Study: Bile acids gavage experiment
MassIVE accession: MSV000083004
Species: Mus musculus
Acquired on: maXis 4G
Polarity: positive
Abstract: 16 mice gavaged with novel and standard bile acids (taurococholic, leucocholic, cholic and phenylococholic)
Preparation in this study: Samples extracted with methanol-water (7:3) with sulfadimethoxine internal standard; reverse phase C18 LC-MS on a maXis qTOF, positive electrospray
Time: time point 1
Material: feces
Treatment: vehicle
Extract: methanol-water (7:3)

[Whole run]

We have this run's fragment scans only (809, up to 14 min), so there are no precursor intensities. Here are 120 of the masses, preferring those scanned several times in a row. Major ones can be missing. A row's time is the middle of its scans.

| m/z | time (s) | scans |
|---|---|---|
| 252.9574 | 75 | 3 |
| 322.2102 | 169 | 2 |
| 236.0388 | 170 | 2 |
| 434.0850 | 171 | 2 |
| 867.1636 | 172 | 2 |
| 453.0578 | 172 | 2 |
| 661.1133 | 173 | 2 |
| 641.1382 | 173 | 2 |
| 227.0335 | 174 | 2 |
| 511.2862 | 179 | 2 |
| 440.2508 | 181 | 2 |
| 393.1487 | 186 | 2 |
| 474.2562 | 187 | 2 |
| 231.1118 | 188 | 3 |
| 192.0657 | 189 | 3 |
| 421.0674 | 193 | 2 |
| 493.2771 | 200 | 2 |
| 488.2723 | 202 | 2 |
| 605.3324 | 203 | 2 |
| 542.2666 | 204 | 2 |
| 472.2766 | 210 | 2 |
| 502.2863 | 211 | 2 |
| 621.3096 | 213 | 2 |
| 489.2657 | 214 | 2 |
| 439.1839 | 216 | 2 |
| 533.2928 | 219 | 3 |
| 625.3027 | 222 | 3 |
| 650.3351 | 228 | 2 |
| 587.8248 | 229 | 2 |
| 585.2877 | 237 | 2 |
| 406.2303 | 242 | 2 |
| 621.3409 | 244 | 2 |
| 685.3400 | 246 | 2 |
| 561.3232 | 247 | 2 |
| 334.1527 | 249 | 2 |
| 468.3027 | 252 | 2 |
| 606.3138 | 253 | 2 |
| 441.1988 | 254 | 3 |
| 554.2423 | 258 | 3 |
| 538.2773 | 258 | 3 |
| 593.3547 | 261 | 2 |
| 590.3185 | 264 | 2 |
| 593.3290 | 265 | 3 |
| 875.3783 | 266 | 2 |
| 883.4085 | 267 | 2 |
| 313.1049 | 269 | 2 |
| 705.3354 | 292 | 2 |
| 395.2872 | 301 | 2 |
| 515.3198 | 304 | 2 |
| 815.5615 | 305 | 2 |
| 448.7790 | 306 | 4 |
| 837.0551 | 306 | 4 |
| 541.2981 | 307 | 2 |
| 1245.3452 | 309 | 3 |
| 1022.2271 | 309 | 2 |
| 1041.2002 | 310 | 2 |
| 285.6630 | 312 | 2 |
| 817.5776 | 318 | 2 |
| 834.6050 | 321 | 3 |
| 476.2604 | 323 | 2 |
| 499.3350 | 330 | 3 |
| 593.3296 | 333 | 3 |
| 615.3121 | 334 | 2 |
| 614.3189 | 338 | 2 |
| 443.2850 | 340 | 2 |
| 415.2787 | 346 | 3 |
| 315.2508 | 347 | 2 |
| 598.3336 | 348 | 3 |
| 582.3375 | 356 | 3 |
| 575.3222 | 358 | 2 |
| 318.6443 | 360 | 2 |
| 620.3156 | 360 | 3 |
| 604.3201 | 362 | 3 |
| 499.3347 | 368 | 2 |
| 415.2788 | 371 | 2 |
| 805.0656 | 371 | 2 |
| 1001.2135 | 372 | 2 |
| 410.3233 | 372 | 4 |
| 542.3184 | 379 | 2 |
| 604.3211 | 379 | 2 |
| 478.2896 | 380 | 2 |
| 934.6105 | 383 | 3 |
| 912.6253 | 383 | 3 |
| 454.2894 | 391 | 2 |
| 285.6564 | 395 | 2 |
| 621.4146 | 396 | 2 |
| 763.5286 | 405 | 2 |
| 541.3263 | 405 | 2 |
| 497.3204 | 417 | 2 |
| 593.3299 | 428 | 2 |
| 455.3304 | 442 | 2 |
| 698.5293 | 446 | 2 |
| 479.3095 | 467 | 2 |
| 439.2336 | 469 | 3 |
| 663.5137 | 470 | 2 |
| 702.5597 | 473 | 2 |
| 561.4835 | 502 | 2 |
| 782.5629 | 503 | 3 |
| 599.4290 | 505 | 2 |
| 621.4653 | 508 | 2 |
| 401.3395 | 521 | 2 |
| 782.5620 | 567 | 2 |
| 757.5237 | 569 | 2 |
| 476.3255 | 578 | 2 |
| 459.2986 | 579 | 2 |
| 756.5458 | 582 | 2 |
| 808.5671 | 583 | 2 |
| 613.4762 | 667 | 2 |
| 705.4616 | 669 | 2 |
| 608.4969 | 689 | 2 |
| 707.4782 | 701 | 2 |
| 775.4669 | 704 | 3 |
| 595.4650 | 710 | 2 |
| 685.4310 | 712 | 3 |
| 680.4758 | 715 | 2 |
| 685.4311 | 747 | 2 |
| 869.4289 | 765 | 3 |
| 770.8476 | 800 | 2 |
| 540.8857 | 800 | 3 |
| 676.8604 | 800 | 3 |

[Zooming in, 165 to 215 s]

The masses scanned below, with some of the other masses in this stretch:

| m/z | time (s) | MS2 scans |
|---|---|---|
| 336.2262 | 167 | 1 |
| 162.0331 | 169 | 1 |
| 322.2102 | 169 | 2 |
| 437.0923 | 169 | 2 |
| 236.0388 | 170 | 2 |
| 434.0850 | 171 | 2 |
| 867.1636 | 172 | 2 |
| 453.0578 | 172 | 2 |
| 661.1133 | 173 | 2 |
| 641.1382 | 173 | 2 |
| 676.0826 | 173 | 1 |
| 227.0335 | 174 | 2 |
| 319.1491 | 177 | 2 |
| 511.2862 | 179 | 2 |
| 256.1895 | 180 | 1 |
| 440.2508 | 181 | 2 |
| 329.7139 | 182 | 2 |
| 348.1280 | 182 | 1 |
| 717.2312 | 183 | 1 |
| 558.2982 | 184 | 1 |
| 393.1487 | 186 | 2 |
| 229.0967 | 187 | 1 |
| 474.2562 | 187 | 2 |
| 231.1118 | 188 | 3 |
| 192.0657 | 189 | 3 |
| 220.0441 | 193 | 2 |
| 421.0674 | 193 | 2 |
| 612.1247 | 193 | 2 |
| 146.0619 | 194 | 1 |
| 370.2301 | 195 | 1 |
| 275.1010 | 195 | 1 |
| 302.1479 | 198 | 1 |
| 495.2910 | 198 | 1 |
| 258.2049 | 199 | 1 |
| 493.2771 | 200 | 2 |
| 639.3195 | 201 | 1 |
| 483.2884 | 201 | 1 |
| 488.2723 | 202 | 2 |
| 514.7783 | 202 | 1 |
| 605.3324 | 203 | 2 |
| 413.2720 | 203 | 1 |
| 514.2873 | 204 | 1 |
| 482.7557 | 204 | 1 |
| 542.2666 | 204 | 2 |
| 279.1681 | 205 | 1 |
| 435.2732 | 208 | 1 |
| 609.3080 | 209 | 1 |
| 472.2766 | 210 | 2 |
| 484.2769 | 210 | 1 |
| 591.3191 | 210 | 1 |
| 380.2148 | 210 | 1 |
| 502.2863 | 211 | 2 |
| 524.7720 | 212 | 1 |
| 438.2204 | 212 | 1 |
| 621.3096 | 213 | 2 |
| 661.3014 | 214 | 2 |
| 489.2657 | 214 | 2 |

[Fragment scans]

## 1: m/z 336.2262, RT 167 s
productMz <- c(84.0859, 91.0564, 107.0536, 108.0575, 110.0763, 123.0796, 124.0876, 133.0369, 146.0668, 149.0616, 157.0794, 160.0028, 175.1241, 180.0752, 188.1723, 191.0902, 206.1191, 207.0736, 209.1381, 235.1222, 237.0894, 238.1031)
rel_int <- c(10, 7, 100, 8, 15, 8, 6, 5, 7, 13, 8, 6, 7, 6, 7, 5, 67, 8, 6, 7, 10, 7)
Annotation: Ion formula C18H30N3O3+; adduct and structure open. This scan alone may not settle the call. Some main peaks are unassigned, so the spectrum may be mixed.

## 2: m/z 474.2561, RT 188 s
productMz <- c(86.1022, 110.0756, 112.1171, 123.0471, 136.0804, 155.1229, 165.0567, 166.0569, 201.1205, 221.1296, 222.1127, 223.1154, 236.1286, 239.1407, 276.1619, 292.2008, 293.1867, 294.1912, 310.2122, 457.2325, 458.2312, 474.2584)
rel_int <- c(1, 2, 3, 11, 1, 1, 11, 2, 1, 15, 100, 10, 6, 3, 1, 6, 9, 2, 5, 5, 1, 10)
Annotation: Likely Di-dihydrocaffeoyl spermidine, O=C(CCc1ccc(O)c(O)c1)NCCCCNCCCNC(=O)CCc1ccc(O)c(O)c1 (C25H35N3O6, [M+H]+). Confidence 0.79. Class: Phenols.
Possible structures for C25H35N3O6 [M+H]+ (probability):
Di-dihydrocaffeoyl spermidine, O=C(CCc1ccc(O)c(O)c1)NCCCCNCCCNC(=O)CCc1ccc(O)c(O)c1: 0.79
NCCCCN(CCCNC(=O)CCc1ccc(O)c(O)c1)C(=O)CCc1ccc(O)c(O)c1: 0.06
NCCCNCCCCN(C(=O)CCc1ccc(O)c(O)c1)C(=O)CCc1ccc(O)c(O)c1: 0.03
NCCCN(CCCCNC(=O)CCc1ccc(O)c(O)c1)C(=O)CCc1ccc(O)c(O)c1: 0.03
not listed: 0.09
Peak assignments:
165.0567 C12H7N+•
221.1296 C12H17N2O2+
222.1127 C12H16NO3+ (piece *CCCNC(=O)CCc1ccc(O)c(O)c1)
236.1286 C13H18NO3+ (piece *CCCCNC(=O)CCc1ccc(O)c(O)c1)
292.2008 C16H26N3O2+ (loss of C9H10O4)
293.1867 C16H25N2O3+ (loss of C9H11NO3)
310.2122 C16H28N3O3+ (loss of C9H8O3)
457.2325 C25H33N2O6+ (loss of NH3)
474.2584 C25H36N3O6+ (precursor)

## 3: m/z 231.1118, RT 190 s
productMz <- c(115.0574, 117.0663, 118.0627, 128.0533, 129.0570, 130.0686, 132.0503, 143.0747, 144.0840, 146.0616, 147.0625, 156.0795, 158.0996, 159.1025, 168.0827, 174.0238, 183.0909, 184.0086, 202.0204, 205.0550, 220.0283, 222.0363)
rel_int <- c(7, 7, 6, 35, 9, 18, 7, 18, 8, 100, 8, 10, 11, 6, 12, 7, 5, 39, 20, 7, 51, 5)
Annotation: Ion formula C13H15N2O2+; adduct and structure open. This scan alone may not settle the call. Some main peaks are unassigned, so the spectrum may be mixed.

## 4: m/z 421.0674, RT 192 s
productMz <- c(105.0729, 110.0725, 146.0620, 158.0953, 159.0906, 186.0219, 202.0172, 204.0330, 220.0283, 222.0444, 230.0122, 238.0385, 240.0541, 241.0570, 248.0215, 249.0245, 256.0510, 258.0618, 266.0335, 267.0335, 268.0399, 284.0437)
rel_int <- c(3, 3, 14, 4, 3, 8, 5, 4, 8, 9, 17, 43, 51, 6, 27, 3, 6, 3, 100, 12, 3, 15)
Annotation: Tentative formulas, best first: C18H17N2O8S+, score 0.26. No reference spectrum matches.

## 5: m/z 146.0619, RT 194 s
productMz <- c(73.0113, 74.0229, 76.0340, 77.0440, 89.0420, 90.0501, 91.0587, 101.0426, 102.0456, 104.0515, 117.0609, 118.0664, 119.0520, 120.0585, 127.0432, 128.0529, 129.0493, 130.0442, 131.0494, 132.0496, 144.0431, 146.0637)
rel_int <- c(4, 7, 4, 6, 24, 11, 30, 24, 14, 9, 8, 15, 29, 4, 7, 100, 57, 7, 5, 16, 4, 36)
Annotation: Best ion formula, uncertain: C6H12NOS+. This spectrum alone may not be enough to confirm it. Confidence 0.73.
Peak assignments:
89.0420 C4H9S+ (loss of C2H3NO)
91.0587 C4H11S+ (loss of C2HNO)
101.0426 C5H9S+ (loss of CH3NO)
119.0520 C5H11OS+ (loss of HCN)
128.0529 C6H10NS+ (loss of H2O)
146.0637 C6H12NOS+ (precursor)

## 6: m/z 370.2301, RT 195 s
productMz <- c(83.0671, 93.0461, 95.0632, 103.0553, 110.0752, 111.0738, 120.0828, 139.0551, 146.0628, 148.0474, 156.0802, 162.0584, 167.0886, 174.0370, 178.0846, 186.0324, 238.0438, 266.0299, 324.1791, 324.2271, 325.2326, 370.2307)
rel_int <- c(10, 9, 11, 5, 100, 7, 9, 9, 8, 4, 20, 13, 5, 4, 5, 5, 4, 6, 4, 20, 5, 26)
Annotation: Best ion formula, uncertain: C18H32N3O5+. This scan alone may not settle the call. Some main peaks are unassigned, so the spectrum may be mixed.

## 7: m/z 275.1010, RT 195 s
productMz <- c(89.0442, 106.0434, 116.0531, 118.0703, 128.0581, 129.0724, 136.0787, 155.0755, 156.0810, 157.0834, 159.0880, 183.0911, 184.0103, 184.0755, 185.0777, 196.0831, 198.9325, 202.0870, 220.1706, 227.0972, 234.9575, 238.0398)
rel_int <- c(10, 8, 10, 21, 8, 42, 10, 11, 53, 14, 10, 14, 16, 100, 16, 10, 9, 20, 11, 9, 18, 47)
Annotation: Small ions: 156.0810 C11H10N+. No confident formula. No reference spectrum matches.

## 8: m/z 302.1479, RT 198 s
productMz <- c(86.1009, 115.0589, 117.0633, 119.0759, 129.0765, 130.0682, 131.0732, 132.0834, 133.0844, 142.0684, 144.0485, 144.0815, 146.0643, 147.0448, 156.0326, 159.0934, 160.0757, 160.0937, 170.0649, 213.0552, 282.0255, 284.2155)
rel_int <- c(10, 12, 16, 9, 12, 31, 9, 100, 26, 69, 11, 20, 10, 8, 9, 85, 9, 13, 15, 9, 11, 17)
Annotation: Best ion formula, uncertain: C16H20N3O3+. Some main peaks are unassigned, so the spectrum may be mixed.

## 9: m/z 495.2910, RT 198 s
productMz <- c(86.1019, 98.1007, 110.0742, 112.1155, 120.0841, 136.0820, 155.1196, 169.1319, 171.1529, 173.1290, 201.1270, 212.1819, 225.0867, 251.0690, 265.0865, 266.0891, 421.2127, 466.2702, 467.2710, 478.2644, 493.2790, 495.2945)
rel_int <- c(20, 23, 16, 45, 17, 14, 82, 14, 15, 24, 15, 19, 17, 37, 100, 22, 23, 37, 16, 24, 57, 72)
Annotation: Best ion formula, uncertain: C28H39N4O4+. This scan alone may not settle the call.

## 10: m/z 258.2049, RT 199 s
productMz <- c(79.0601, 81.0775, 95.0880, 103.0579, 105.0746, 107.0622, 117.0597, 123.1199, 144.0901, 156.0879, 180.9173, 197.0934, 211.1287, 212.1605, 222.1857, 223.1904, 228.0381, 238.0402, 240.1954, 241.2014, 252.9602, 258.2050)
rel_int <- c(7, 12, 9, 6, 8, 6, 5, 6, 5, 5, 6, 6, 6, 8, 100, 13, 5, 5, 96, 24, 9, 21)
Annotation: Ion formula C14H28NO3+; adduct and structure open. This scan alone may not settle the call. Confidence 0.95.
Peak assignments:
222.1857 C14H24NO+ (loss of 2 H2O)
240.1954 C14H26NO2+ (loss of H2O)
258.2050 C14H28NO3+ (precursor)

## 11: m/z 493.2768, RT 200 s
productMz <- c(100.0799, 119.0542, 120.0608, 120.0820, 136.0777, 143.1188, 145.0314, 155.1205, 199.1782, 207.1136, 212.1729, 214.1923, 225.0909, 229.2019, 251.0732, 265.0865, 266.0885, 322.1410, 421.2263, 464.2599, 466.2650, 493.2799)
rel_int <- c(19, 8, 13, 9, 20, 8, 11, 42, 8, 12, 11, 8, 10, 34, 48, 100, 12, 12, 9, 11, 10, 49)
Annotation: [M+H]+ of C28H36N4O4; a weak lead is O=C1C2c3cc(ccc3OC2c2ccc(O)cc2)C2CC(O)=NCCCN1CCCCNCCCN2 or something close to it. This scan alone may not settle the call. Confidence 0.51.
Possible structures for C28H36N4O4 [M+H]+ (probability):
O=C1C2c3cc(ccc3OC2c2ccc(O)cc2)C2CC(O)=NCCCN1CCCCNCCCN2: 0.31
O=C1CC2NCCCNCCCCN(CCCN1)C(=O)C=Cc1ccc(O)c(c1)Oc1ccc2cc1: 0.11
O=C1CC2NCCCNCCCCN(CCCN1)C(=O)C1c3c(cccc32)OC1c1ccc(O)cc1: 0.10
O=C1CC2NCCCCNCCCN(CCCN1)C(=O)C1c3cc2ccc3OC1c1ccc(O)cc1: 0.05
not listed: 0.43
Peak assignments:
120.0820 C8H10N+
143.1188 C7H15N2O+
207.1136 C11H15N2O2+
214.1923 C11H24N3O+
225.0909 C15H13O2+
229.2019 C11H25N4O+
265.0865 C17H13O3+
322.1410 C18H18N4O2+•
421.2263 C24H29N4O3+ (loss of C4H8O)
493.2799 C28H37N4O4+ (precursor)

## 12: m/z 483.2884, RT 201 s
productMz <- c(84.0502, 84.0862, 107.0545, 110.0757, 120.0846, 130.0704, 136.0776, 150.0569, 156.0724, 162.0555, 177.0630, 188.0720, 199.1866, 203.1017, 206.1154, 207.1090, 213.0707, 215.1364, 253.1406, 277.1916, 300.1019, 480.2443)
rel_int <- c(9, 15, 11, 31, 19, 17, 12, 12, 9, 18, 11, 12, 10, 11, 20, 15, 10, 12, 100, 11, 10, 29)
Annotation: Ion formula C24H44NaO8+; adduct and structure open. This scan alone may not settle the call. Some main peaks are unassigned, so the spectrum may be mixed.

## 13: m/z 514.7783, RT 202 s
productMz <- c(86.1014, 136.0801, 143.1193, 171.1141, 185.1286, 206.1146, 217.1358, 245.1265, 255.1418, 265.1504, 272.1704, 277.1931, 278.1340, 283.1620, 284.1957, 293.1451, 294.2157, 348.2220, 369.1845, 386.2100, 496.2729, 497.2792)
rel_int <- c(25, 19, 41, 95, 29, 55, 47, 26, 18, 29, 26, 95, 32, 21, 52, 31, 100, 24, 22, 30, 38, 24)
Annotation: Small ions: 143.1193 C7H15N2O+. No confident formula. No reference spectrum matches.

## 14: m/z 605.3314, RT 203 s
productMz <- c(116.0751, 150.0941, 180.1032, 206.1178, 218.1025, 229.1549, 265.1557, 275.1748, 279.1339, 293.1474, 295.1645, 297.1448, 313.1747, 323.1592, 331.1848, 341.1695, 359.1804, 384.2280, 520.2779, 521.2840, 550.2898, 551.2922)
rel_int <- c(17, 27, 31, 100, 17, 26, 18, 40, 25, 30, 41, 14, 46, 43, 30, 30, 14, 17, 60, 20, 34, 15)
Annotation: Best ion formula, uncertain: C27H49N4O11+. This scan alone may not settle the call. Confidence 0.71.
Peak assignments:
180.1032 C10H14NO2+
206.1178 C12H16NO2+
218.1025 C9H16NO5+
229.1549 C11H21N2O3+
265.1557 C14H21N2O3+
275.1748 C16H23N2O2+
279.1339 C14H19N2O4+
295.1645 C15H23N2O4+
297.1448 C14H21N2O5+
520.2779 C24H42NO11+ (loss of C3H7N3)

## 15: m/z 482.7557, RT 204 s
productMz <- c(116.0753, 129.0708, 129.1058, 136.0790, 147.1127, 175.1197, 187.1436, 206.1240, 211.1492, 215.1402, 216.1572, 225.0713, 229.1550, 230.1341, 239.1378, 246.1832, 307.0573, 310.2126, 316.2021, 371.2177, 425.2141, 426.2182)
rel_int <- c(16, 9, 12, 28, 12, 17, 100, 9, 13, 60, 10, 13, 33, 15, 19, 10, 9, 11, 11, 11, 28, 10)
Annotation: Small ions: 147.1127 C6H15N2O2+, 129.0708 C10H9+. No confident formula. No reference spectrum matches.

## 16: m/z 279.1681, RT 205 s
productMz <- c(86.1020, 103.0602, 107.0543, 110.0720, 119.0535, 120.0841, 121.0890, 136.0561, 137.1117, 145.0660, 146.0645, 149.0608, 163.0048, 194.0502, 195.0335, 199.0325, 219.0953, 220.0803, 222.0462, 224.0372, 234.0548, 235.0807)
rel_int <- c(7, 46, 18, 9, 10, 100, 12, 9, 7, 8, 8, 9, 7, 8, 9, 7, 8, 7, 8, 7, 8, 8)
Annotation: Best ion formula, uncertain: C15H23N2O3+. Some main peaks are unassigned, so the spectrum may be mixed.

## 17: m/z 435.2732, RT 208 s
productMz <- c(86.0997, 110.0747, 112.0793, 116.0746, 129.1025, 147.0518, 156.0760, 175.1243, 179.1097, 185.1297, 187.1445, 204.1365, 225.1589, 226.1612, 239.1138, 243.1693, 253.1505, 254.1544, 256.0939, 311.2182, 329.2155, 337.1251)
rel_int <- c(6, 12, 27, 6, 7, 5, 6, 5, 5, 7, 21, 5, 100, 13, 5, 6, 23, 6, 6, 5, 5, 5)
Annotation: Best ion formula, uncertain: C26H35N4O2+. Confidence 0.53.
Peak assignments:
129.1025 C6H13N2O+
156.0760 C6H10N3O2+
175.1243 C11H15N2+
185.1297 C9H17N2O2+
187.1445 C9H19N2O2+
225.1589 C12H21N2O2+

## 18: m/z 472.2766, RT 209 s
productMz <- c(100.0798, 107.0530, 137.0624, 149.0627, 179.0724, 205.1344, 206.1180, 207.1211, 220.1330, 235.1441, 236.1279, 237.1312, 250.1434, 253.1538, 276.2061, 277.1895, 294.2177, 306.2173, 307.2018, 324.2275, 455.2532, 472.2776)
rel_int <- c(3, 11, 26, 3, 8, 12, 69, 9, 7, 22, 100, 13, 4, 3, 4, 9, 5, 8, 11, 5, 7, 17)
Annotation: Best ion formula, uncertain: C26H38N3O5+. Confidence 0.64.
Possible structures for C26H37N3O5 [M+H]+ (probability):
COc1cc(CCC(=O)NCCCN(CCCCN)C(=O)CCc2ccc(O)cc2)ccc1O (in silico): 0.07
COc1cc(CCC(=O)NCCCCNCCCNC(=O)CCc2ccc(O)cc2)ccc1O (in silico): 0.03
not listed: 0.90
Peak assignments:
205.1344 C12H17N2O+
206.1180 C12H16NO2+
220.1330 C13H18NO2+
235.1441 C13H19N2O2+
236.1279 C13H18NO3+
276.2061 C16H26N3O+ (loss of C10H12O4)
294.2177 C16H28N3O2+ (loss of C10H10O3)
306.2173 C17H28N3O2+ (loss of C9H10O3)
307.2018 C17H27N2O3+ (loss of C9H11NO2)
324.2275 C17H30N3O3+ (loss of C9H8O2)
455.2532 C26H35N2O5+ (loss of NH3)
472.2776 C26H38N3O5+ (precursor)

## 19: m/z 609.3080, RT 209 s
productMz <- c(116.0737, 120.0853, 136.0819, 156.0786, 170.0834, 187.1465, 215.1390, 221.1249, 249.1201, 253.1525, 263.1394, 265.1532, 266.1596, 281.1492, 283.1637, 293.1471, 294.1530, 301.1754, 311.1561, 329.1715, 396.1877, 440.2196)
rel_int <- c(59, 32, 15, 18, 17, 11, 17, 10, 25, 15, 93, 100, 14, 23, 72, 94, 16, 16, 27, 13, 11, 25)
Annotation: Best ion formula, uncertain: C29H45N4O10+. Confidence 0.52.
Peak assignments:
170.0834 C11H10N2+•
215.1390 C10H19N2O3+
221.1249 C7H17N4O4+
249.1201 C8H17N4O5+
263.1394 C14H19N2O3+
266.1596 C11H24NO6+
281.1492 C14H21N2O4+
293.1471 C10H21N4O6+
301.1754 C14H25N2O5+
329.1715 C15H25N2O6+
396.1877 C16H30NO10+
440.2196 C26H32O6+•

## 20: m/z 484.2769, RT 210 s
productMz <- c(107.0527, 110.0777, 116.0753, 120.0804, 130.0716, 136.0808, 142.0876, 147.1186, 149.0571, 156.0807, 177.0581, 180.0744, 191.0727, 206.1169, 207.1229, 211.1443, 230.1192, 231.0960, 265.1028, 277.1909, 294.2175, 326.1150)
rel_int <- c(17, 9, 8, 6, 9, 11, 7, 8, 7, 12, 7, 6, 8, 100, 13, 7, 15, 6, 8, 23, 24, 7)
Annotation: Small ions: 156.0807 C11H10N+, 142.0876 C7H12NO2+. No confident formula. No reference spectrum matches.

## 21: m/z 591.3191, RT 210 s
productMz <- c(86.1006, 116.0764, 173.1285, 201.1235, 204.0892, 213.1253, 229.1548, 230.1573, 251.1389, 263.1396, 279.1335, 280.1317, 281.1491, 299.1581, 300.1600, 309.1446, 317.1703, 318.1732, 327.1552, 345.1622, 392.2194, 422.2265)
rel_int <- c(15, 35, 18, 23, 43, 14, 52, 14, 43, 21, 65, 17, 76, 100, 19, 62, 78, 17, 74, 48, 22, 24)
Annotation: Likely formula C26H46N4O11 ([M+H]+, ion C26H47N4O11+). Confidence 0.74.
Peak assignments:
173.1285 C8H17N2O2+
201.1235 C9H17N2O3+
204.0892 C11H12N2O2+•
213.1253 C10H17N2O3+
229.1548 C11H21N2O3+
251.1389 C13H19N2O3+
263.1396 C14H19N2O3+
279.1335 C14H19N2O4+
281.1491 C14H21N2O4+
309.1446 C15H21N2O5+
317.1703 C14H25N2O6+
327.1552 C15H23N2O6+
345.1622 C10H25N4O9+
392.2194 C22H32O6+•

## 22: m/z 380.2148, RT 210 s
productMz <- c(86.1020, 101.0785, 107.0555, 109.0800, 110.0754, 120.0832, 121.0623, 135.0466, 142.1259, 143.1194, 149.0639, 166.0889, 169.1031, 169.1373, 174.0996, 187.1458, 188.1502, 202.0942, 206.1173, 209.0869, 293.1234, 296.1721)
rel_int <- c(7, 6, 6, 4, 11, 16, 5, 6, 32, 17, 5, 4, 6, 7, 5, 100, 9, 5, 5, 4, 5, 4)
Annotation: Likely formula C19H29N3O5 ([M+H]+, ion C19H30N3O5+). Confidence 0.85.
Possible structures for C19H29N3O5 [M+H]+ (probability):
Thr-Leu-Phe, CC(C)CC(NC(=O)C(N)C(C)O)C(=O)NC(Cc1ccccc1)C(=O)O: 0.12
Thr-Ile-Phe, CCC(C)C(NC(=O)C(N)C(C)O)C(=O)NC(Cc1ccccc1)C(=O)O: 0.11
not listed: 0.77
Peak assignments:
187.1458 C9H19N2O2+ (loss of C10H11NO3)
206.1173 C12H16NO2+ (loss of C7H14N2O3)

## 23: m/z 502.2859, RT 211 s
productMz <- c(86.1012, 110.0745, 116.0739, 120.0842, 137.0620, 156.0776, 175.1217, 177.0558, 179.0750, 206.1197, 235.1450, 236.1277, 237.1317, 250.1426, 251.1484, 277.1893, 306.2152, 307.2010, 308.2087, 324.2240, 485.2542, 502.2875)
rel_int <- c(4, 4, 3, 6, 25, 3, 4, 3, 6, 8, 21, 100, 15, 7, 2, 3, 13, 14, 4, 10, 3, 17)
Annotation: Best ion formula, uncertain: C27H40N3O6+. Confidence 0.60.
Possible structures for C27H39N3O6 [M+H]+ (probability):
COc1cc(CCC(=O)NCCCN(CCCCN)C(=O)CCc2ccc(O)c(OC)c2)ccc1O (in silico): 0.09
COc1cc(CCC(=O)NCCCCNCCCNC(=O)CCc2ccc(O)c(OC)c2)ccc1O (in silico): 0.04
not listed: 0.87
Peak assignments:
235.1450 C13H19N2O2+
236.1277 C13H18NO3+
250.1426 C14H20NO3+
307.2010 C17H27N2O3+ (loss of C10H13NO3)
308.2087 C14H30NO6+ (loss of C13H10N2)
502.2875 C27H40N3O6+ (precursor)

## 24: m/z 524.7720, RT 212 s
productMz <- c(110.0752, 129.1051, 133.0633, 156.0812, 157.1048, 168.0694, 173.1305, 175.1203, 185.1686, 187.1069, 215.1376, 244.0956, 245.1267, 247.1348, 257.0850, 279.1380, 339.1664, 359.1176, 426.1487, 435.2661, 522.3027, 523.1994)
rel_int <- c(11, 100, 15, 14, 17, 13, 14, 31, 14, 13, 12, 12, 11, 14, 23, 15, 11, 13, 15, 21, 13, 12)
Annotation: Small ions: 156.0812 C11H10N+. No confident formula. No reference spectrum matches.

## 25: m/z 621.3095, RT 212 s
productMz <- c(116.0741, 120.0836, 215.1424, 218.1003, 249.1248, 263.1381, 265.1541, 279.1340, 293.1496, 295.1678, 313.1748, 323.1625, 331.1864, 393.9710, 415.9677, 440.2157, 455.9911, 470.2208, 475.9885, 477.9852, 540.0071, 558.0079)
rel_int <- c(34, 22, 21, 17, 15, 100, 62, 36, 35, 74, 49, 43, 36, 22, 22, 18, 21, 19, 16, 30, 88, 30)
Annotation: Best ion formula, uncertain: C30H45N4O10+. Another ion of the same compound would help confirm this. Confidence 0.77.
Peak assignments:
215.1424 C15H19O+
249.1248 C13H17N2O3+
263.1381 C14H19N2O3+
265.1541 C14H21N2O3+
279.1340 C14H19N2O4+
293.1496 C15H21N2O4+
313.1748 C15H25N2O5+
331.1864 C15H27N2O6+

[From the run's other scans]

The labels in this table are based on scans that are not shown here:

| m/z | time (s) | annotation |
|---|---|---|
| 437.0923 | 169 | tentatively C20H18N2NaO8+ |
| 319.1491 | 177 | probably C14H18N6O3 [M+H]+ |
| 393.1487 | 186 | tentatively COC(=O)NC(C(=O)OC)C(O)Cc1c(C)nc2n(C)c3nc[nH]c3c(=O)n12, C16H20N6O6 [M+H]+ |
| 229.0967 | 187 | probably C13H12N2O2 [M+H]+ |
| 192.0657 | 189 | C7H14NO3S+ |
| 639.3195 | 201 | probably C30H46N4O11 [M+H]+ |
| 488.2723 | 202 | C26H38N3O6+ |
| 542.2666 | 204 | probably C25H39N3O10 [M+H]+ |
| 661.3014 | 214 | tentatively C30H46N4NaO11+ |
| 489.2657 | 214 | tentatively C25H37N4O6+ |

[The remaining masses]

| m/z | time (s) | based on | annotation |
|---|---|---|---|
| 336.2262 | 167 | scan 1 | probably C18H30N3O3+ (the spectrum may be mixed) |
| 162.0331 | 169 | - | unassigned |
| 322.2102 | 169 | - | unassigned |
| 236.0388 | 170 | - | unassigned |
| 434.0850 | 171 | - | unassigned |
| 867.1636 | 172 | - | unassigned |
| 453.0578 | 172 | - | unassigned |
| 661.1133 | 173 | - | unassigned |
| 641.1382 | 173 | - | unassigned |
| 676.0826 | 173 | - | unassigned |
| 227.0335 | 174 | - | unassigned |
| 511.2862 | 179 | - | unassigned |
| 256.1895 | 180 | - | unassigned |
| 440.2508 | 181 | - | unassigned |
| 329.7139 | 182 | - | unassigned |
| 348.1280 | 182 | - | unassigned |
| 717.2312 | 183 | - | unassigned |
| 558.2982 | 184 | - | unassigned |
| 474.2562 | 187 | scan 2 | likely Di-dihydrocaffeoyl spermidine, C25H35N3O6 [M+H]+ |
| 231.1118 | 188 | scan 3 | probably C13H15N2O2+ (the spectrum may be mixed) |
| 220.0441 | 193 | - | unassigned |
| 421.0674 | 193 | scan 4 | unassigned |
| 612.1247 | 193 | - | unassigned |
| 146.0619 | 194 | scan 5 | tentatively C6H12NOS+ |
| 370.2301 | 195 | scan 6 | tentatively C18H32N3O5+ (the spectrum may be mixed) |
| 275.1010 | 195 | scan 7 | unassigned |
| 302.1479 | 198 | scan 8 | tentatively C16H20N3O3+ (the spectrum may be mixed) |
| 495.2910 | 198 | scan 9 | tentatively C28H39N4O4+ |
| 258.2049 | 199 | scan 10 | probably C14H28NO3+ |
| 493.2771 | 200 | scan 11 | tentatively O=C1C2c3cc(ccc3OC2c2ccc(O)cc2)C2CC(O)=NCCCN1CCCCNCCCN2 or an isomer, C28H36N4O4 [M+H]+ |
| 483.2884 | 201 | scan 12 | probably C24H44NaO8+ (the spectrum may be mixed) |
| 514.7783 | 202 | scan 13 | unassigned |
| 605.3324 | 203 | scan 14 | tentatively C27H49N4O11+ |
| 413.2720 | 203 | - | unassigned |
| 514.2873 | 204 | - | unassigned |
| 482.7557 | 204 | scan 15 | unassigned |
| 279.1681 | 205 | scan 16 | tentatively C15H23N2O3+ (the spectrum may be mixed) |
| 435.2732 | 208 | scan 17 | tentatively C26H35N4O2+ |
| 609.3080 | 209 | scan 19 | tentatively C29H45N4O10+ |
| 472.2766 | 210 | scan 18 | tentatively C26H38N3O5+ |
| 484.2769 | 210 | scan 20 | unassigned |
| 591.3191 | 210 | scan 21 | probably C26H46N4O11 [M+H]+ |
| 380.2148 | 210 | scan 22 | probably C19H29N3O5 [M+H]+ |
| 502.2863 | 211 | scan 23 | tentatively C27H40N3O6+ |
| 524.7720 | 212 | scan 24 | unassigned |
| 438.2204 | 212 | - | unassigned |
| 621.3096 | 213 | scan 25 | tentatively C30H45N4O10+ |